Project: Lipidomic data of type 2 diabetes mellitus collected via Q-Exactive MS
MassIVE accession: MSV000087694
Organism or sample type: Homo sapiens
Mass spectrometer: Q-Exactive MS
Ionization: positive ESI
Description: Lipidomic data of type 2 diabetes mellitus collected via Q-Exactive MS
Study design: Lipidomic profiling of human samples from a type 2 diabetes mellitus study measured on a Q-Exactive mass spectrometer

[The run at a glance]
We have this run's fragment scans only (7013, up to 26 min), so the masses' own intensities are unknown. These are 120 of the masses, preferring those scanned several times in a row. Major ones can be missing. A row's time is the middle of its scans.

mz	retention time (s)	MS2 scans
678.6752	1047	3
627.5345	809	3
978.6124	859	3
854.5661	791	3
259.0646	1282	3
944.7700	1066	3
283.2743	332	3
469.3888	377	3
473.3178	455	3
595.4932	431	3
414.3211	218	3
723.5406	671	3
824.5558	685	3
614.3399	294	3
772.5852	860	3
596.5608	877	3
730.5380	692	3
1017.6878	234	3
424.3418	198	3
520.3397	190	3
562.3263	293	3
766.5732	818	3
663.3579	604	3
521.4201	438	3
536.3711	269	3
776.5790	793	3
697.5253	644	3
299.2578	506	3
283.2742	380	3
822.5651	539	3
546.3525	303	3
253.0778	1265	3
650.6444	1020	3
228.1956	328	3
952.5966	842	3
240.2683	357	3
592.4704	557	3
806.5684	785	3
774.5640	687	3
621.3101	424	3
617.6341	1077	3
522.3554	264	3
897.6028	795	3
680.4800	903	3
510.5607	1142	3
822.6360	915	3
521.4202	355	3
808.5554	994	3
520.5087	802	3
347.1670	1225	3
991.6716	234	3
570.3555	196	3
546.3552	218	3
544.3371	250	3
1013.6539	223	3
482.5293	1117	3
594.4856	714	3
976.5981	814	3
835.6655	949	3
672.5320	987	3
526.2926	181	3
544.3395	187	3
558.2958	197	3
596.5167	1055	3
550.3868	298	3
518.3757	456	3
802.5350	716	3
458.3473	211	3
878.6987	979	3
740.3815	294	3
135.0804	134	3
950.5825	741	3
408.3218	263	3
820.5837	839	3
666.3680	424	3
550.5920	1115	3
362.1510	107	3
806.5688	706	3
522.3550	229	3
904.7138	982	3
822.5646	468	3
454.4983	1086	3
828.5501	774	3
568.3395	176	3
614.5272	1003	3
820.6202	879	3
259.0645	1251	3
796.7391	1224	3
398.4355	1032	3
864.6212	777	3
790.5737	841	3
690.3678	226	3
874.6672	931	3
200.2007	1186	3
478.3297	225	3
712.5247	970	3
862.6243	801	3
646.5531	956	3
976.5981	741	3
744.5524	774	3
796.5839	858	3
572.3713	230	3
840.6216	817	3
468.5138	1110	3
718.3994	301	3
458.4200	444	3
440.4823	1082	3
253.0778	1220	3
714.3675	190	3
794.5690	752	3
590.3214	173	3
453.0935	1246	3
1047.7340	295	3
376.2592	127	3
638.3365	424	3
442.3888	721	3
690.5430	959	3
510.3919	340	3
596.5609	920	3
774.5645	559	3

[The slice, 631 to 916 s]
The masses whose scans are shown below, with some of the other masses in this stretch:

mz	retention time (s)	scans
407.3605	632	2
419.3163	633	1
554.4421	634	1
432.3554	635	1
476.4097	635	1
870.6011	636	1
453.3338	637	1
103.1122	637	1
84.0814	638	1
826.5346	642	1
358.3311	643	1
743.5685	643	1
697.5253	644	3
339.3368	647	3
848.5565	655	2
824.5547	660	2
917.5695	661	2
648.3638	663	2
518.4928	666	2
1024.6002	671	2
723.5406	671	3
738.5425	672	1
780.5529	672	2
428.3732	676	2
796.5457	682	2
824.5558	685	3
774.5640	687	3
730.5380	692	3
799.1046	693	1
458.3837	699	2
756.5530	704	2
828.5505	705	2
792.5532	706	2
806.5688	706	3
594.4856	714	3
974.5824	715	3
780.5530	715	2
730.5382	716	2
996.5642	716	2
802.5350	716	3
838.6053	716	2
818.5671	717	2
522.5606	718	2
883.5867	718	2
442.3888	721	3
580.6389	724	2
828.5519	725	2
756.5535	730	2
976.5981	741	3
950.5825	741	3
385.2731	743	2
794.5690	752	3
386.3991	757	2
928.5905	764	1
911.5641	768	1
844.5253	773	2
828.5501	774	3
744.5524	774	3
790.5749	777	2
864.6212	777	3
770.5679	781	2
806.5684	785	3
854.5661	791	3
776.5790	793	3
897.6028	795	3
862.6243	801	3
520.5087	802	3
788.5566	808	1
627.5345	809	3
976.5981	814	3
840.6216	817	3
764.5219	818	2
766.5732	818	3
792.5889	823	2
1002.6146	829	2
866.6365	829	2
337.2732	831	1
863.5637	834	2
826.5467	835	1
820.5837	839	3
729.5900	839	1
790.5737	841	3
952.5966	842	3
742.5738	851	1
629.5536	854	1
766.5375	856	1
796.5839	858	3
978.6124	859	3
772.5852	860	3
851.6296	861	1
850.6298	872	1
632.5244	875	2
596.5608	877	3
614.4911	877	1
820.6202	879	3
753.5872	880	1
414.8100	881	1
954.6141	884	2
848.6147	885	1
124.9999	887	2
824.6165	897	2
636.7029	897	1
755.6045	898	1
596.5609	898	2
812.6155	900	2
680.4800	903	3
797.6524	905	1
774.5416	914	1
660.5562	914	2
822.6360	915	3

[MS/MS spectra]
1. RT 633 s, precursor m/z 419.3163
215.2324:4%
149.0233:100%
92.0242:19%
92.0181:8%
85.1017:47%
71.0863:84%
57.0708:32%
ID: Ion C26H43O4+, likely [M+H]+ of C26H42O4; structure open. Likely class: Benzene and substituted derivatives.
Peaks:
149.0233 C8H5O3+
85.1017 C6H13+
71.0863 C5H11+
57.0708 C4H9+

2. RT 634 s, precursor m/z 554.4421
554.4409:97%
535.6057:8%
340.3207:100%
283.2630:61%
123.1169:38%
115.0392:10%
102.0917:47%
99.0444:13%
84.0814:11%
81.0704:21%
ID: The ion is C32H60NO6+.

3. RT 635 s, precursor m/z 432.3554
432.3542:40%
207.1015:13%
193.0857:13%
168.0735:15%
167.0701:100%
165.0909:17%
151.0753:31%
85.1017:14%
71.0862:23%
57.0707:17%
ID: Fragments with one fitting formula: 85.1017 C6H13+, 71.0862 C5H11+. No formula scored well. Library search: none.

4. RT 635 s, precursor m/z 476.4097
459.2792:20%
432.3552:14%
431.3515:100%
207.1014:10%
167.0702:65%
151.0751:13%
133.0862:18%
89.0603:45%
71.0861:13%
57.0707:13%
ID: Fragments with one fitting formula: 133.0862 C6H13O3+, 89.0603 C4H9O2+, 71.0861 C5H11+. Commonly read as 133.0862 (polyethylene glycol unit), 89.0603 (polyethylene glycol unit), though other structures fit. No formula scored well. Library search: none.

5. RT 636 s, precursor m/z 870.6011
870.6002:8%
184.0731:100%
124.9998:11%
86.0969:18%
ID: Tentative composition C51H85NO8P+. Likely class: Glycerophospholipids.
Peaks:
870.6002 precursor
184.0731 C5H15NO4P+
124.9998 C2H6O4P+
86.0969 C5H12N+

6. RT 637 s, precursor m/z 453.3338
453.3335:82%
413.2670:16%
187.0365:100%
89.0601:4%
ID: Ion C28H46NaO3+, likely [M+Na]+ of C28H46O3; structure open. Another ion of the same compound would help confirm this.
Peaks:
453.3335 precursor
187.0365 C9H8NaO3+

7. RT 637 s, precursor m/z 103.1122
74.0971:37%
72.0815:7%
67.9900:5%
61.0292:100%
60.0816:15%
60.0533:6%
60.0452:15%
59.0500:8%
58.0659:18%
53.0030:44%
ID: Fragments with one fitting formula: 74.0971 C4H12N+, 72.0815 C4H10N+. No formula scored well. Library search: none.

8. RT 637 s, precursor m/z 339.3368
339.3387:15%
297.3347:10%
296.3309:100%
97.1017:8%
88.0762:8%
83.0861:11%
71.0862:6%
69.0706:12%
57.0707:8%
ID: The ion is C21H43N2O+.

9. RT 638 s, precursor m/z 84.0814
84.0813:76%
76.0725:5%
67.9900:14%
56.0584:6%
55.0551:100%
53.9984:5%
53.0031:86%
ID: Tentative composition C5H10N+.
Peaks:
84.0813 precursor
55.0551 C4H7+

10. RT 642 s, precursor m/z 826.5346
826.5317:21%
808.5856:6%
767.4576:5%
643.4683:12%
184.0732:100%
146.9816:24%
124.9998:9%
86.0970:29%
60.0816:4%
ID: The ion is C46H78NNaO8P+. Likely class: Glycerophospholipids. Another ion of the same compound would help confirm this.
Peaks:
826.5317 precursor
643.4683 C34H69NaO7P+
146.9816 C2H5NaO4P+
86.0970 C5H12N+
60.0816 C3H10N+

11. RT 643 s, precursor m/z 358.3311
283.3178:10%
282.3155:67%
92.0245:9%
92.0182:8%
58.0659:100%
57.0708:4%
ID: The ion is C21H44NO3+.
Peaks:
282.3155 C19H40N+
58.0659 C3H8N+
57.0708 C4H9+

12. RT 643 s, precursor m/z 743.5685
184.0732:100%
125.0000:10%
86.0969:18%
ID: Fragments with one fitting formula: 86.0969 C5H12N+. Formula candidates: C41H80N2O7P+, score 0.43. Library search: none.

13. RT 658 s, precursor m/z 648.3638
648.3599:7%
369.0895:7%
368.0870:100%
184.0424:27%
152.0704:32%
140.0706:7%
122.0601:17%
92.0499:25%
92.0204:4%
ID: Fragments with one fitting formula: 140.0706 C7H10NO2+, 122.0601 C7H8NO+, 92.0499 C6H6N+. No formula scored well. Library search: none.

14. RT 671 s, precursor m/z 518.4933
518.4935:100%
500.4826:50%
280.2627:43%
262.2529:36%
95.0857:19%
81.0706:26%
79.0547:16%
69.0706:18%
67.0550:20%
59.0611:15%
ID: Ion C34H64NO2+, likely [M+H-H2O]+ of C34H65NO3; structure open.
Peaks:
518.4935 precursor
500.4826 C34H62NO+
262.2529 C18H32N+
95.0857 C7H11+
81.0706 C6H9+
79.0547 C6H7+
69.0706 C5H9+
67.0550 C5H7+

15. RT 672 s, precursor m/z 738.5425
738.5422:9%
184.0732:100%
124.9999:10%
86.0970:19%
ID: Level 3: PC O-34:5 | C42H76NO7P | [M+H]+.
Peaks:
738.5422 precursor
184.0732 C5H15NO4P+
124.9999 C2H6O4P+
86.0970 C5H12N+

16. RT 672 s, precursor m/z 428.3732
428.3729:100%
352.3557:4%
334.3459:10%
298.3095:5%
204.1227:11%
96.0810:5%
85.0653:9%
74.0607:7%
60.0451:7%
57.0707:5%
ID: The ion is C25H50NO4+.
Peaks:
428.3729 precursor
204.1227 C9H18NO4+
96.0810 C6H10N+
85.0653 C5H9O+
74.0607 C3H8NO+
60.0451 C2H6NO+
57.0707 C4H9+

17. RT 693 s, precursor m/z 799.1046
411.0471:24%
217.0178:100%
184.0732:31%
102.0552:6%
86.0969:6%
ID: Fragments with one fitting formula: 102.0552 C4H8NO2+, 86.0969 C5H12N+. No formula scored well. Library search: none.

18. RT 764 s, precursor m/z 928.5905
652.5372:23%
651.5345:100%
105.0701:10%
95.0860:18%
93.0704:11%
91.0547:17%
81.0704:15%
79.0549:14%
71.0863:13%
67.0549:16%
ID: Tentative composition C49H87NO13P+. Likely class: Glycerophospholipids.
Peaks:
105.0701 C8H9+
95.0860 C7H11+
93.0704 C7H9+
91.0547 C7H7+
81.0704 C6H9+
79.0549 C6H7+
71.0863 C5H11+
67.0549 C5H7+

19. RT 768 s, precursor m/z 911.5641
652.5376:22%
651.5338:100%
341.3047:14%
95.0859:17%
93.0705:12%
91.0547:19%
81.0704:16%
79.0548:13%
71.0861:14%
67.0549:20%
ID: Lipid PI 40:6 (C49H83O13P, [M+H]+); chains and positions are not fixed.
Peaks:
651.5338 C36H76O7P+
95.0859 C7H11+
93.0705 C7H9+
91.0547 C7H7+
81.0704 C6H9+
79.0548 C6H7+
71.0861 C5H11+
67.0549 C5H7+

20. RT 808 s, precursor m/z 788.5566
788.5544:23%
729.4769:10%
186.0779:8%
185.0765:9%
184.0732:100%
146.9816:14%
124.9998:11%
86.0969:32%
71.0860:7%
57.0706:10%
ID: Tentative composition C44H80NNaO7P+. Likely class: Glycerophospholipids.
Peaks:
788.5544 precursor
146.9816 C2H5NaO4P+
86.0969 C5H12N+
71.0860 C5H11+
57.0706 C4H9+

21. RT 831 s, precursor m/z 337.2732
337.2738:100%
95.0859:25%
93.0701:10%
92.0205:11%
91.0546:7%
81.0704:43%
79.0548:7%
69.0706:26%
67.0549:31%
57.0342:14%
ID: Likely the lipid MG 18:2 (C21H38O4, [M+H-H2O]+).
Peaks:
337.2738 precursor
95.0859 C7H11+
93.0701 C7H9+
91.0546 C7H7+
81.0704 C6H9+
79.0548 C6H7+
69.0706 C5H9+
67.0549 C5H7+
57.0342 C3H5O+

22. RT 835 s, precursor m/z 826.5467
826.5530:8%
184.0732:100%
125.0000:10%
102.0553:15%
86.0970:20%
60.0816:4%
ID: Fragments with one fitting formula: 102.0553 C4H8NO2+, 86.0970 C5H12N+. No formula scored well. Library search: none.

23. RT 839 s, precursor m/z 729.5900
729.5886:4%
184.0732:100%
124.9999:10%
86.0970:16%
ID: [M+H]+ of SM 36:2;O2, C41H81N2O6P (rule-based lipid annotation).
Peaks:
729.5886 precursor
184.0732 C5H15NO4P+
124.9999 C2H6O4P+
86.0970 C5H12N+

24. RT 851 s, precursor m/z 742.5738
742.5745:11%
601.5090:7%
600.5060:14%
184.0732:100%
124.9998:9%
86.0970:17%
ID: Level 3: PC O-34:3 | C42H80NO7P | [M+H]+.
Peaks:
742.5745 precursor
184.0732 C5H15NO4P+
124.9998 C2H6O4P+
86.0970 C5H12N+

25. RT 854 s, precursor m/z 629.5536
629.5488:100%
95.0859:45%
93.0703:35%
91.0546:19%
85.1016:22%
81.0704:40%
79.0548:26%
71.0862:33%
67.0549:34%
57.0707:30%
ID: Fragments with one fitting formula: 95.0859 C7H11+, 93.0703 C7H9+, 91.0546 C7H7+, 85.1016 C6H13+, 81.0704 C6H9+, 79.0548 C6H7+, 71.0862 C5H11+, 67.0549 C5H7+. Commonly read as 91.0546 (benzyl or tropylium), though other structures fit. Formula candidates: C38H77O4S+, score 0.09. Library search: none.

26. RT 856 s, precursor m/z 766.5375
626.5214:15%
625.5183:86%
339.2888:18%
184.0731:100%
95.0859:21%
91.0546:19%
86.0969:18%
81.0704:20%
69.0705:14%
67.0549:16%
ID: The ion is C43H77NO8P+. Likely class: Glycerophospholipids.
Peaks:
184.0731 C5H15NO4P+
95.0859 C7H11+
91.0546 C7H7+
86.0969 C5H12N+
81.0704 C6H9+
69.0705 C5H9+
67.0549 C5H7+

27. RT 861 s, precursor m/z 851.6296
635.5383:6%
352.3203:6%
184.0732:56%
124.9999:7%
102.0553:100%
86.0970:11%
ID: Tentative composition C48H88N2O8P+. Another ion of the same compound would help confirm this.
Peaks:
184.0732 C5H15NO4P+
124.9999 C2H6O4P+
102.0553 C4H8NO2+
86.0970 C5H12N+

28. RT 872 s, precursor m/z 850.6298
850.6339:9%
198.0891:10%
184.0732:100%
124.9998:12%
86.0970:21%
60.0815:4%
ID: The ion is C49H89NO8P+. Likely class: Glycerophospholipids.
Peaks:
850.6339 precursor
198.0891 C6H17NO4P+
184.0732 C5H15NO4P+
124.9998 C2H6O4P+
86.0970 C5H12N+
60.0815 C3H10N+

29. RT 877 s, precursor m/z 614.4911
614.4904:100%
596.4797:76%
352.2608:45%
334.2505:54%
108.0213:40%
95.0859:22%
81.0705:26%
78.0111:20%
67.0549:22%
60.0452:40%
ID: Fragments with one fitting formula: 95.0859 C7H11+, 81.0705 C6H9+, 67.0549 C5H7+. No formula scored well. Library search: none.

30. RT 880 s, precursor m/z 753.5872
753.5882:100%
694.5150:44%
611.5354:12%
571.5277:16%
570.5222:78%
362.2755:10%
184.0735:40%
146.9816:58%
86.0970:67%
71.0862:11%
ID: The ion is C41H83N2NaO6P+. Likely class: Sphingolipids.
Peaks:
753.5882 precursor
694.5150 C38H74NNaO6P+
570.5222 C36H69NNaO2+
146.9816 C2H5NaO4P+
86.0970 C5H12N+
71.0862 C5H11+

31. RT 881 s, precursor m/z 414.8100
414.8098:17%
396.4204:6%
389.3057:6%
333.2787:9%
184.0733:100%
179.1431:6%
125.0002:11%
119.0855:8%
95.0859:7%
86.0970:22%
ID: Fragments with one fitting formula: 119.0855 C9H11+, 95.0859 C7H11+, 86.0970 C5H12N+. No formula scored well. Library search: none.

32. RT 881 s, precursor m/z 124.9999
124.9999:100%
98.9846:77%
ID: The ion is C2H6O4P+. Possibly formed in the source.
Peaks:
124.9999 precursor
98.9846 H4O4P+

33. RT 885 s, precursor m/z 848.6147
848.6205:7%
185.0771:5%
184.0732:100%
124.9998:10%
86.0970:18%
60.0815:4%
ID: The ion is C49H87NO8P+. Likely class: Glycerophospholipids.
Peaks:
848.6205 precursor
184.0732 C5H15NO4P+
124.9998 C2H6O4P+
86.0970 C5H12N+
60.0815 C3H10N+

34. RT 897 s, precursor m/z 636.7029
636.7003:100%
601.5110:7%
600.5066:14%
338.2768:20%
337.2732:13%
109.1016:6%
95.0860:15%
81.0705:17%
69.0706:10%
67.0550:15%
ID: Fragments with one fitting formula: 109.1016 C8H13+, 95.0860 C7H11+, 81.0705 C6H9+, 69.0706 C5H9+, 67.0550 C5H7+. No formula scored well. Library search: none.

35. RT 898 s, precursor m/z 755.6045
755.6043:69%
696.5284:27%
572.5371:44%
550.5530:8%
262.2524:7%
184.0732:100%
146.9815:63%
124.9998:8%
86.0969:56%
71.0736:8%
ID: The ion is C41H85N2NaO6P+. Likely class: Sphingolipids.
Peaks:
755.6043 precursor
86.0969 C5H12N+

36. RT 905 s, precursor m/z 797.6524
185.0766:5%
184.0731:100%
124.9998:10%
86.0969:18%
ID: The ion is C46H90N2O6P+. Likely class: Sphingolipids.
Peaks:
184.0731 C5H15NO4P+
124.9998 C2H6O4P+
86.0969 C5H12N+

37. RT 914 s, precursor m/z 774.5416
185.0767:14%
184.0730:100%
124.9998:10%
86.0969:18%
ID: The ion is C43H78NNaO7P+. Likely class: Glycerophospholipids. Another ion of the same compound would help confirm this.
Peaks:
86.0969 C5H12N+

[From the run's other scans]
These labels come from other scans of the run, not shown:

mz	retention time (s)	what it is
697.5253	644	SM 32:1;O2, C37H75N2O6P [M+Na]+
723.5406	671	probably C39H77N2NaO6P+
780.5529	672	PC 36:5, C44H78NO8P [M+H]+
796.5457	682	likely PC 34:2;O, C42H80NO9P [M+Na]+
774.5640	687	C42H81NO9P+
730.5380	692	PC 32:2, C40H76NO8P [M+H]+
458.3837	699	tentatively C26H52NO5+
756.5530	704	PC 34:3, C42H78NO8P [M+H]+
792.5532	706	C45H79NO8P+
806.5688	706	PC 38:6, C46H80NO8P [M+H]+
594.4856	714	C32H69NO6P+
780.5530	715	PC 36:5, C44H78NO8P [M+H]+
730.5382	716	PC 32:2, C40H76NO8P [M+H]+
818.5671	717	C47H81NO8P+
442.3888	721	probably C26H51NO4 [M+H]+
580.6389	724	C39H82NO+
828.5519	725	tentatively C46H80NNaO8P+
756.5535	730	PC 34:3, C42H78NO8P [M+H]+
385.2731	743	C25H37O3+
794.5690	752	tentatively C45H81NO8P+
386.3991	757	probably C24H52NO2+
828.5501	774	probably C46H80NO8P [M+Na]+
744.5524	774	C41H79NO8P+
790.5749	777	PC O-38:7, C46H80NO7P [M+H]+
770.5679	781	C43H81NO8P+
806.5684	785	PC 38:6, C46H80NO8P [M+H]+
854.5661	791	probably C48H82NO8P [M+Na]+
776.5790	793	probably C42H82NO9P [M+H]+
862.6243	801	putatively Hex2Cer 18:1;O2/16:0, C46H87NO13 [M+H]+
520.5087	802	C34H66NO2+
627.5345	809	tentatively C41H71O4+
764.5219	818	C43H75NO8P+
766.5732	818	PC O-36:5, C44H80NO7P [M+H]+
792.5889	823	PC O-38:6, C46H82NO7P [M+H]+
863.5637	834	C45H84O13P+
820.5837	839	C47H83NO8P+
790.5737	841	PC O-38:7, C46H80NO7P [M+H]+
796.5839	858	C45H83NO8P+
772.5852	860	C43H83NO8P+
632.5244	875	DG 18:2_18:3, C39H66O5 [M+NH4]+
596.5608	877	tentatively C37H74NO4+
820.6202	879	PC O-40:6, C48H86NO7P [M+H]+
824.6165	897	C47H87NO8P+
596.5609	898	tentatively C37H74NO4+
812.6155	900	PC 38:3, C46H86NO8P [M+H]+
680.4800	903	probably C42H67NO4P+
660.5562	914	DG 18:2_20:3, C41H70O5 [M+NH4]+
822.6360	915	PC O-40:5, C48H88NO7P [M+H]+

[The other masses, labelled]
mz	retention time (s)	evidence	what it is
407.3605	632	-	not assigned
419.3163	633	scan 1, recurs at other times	probably C26H42O4 [M+H]+ (perhaps background, or a peak's tail)
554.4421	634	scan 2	probably C32H60NO6+
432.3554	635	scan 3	not assigned
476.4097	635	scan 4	not assigned
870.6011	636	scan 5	tentatively C51H85NO8P+
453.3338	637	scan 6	probably C28H46O3 [M+Na]+
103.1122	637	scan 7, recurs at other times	not assigned (perhaps background, or a peak's tail)
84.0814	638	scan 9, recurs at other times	tentatively C5H10N+ (perhaps background, or a peak's tail)
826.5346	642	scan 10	probably C46H78NNaO8P+
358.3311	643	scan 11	C21H44NO3+
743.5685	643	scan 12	not assigned
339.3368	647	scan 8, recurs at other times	probably C21H43N2O+ (perhaps background, or a peak's tail)
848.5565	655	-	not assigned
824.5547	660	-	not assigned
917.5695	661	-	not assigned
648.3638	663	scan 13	not assigned
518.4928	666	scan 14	probably C34H65NO3 [M+H-H2O]+
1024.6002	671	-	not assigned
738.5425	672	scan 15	PC O-34:5, C42H76NO7P [M+H]+
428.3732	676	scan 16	C25H50NO4+
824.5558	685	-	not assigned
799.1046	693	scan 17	not assigned
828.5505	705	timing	probably [M+Na]+ of the molecule that gives 806.5688 (PC 38:6)
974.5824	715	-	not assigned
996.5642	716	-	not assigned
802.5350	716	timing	probably [M+Na]+ of the molecule that gives 780.5530 (PC 36:5)
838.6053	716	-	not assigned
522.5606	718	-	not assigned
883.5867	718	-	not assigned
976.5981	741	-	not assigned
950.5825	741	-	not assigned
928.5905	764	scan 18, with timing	probably [M+NH4]+ of the molecule that gives 911.5641 (PI 40:6)
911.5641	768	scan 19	PI 40:6, C49H83O13P [M+H]+
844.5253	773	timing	probably [M+K]+ of the molecule that gives 828.5501 (C46H80NO8P)
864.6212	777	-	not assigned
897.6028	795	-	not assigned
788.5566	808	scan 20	tentatively C44H80NNaO7P+
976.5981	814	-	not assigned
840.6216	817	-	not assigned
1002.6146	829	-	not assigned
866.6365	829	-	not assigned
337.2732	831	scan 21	likely MG 18:2, C21H38O4 [M+H-H2O]+
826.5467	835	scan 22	not assigned
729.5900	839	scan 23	SM 36:2;O2, C41H81N2O6P [M+H]+
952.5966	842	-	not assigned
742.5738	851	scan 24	PC O-34:3, C42H80NO7P [M+H]+
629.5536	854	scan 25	not assigned
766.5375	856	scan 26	C43H77NO8P+
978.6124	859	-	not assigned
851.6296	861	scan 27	tentatively C48H88N2O8P+
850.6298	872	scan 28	C49H89NO8P+
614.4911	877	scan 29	not assigned
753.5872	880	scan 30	C41H83N2NaO6P+
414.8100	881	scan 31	not assigned
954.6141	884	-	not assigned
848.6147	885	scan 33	C49H87NO8P+
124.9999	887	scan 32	C2H6O4P+
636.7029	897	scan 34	not assigned
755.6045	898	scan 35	C41H85N2NaO6P+
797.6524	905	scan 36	C46H90N2O6P+
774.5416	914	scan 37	probably C43H78NNaO7P+

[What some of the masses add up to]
- At 706 s, 2 masses probably come from one molecule, PC 38:6 (C46H80NO8P): 806.5688 [M+H]+ and 828.5505 [M+Na]+.
- At 715 s, 2 masses probably come from one molecule, PC 36:5 (C44H78NO8P): 780.5530 [M+H]+ and 802.5350 [M+Na]+.
- At 768 s, 2 masses probably come from one molecule, PI 40:6 (C49H83O13P): 911.5641 [M+H]+ and 928.5905 [M+NH4]+.
- At 774 s, 2 masses probably come from one molecule, C46H80NO8P: 828.5501 [M+Na]+ and 844.5253 [M+K]+.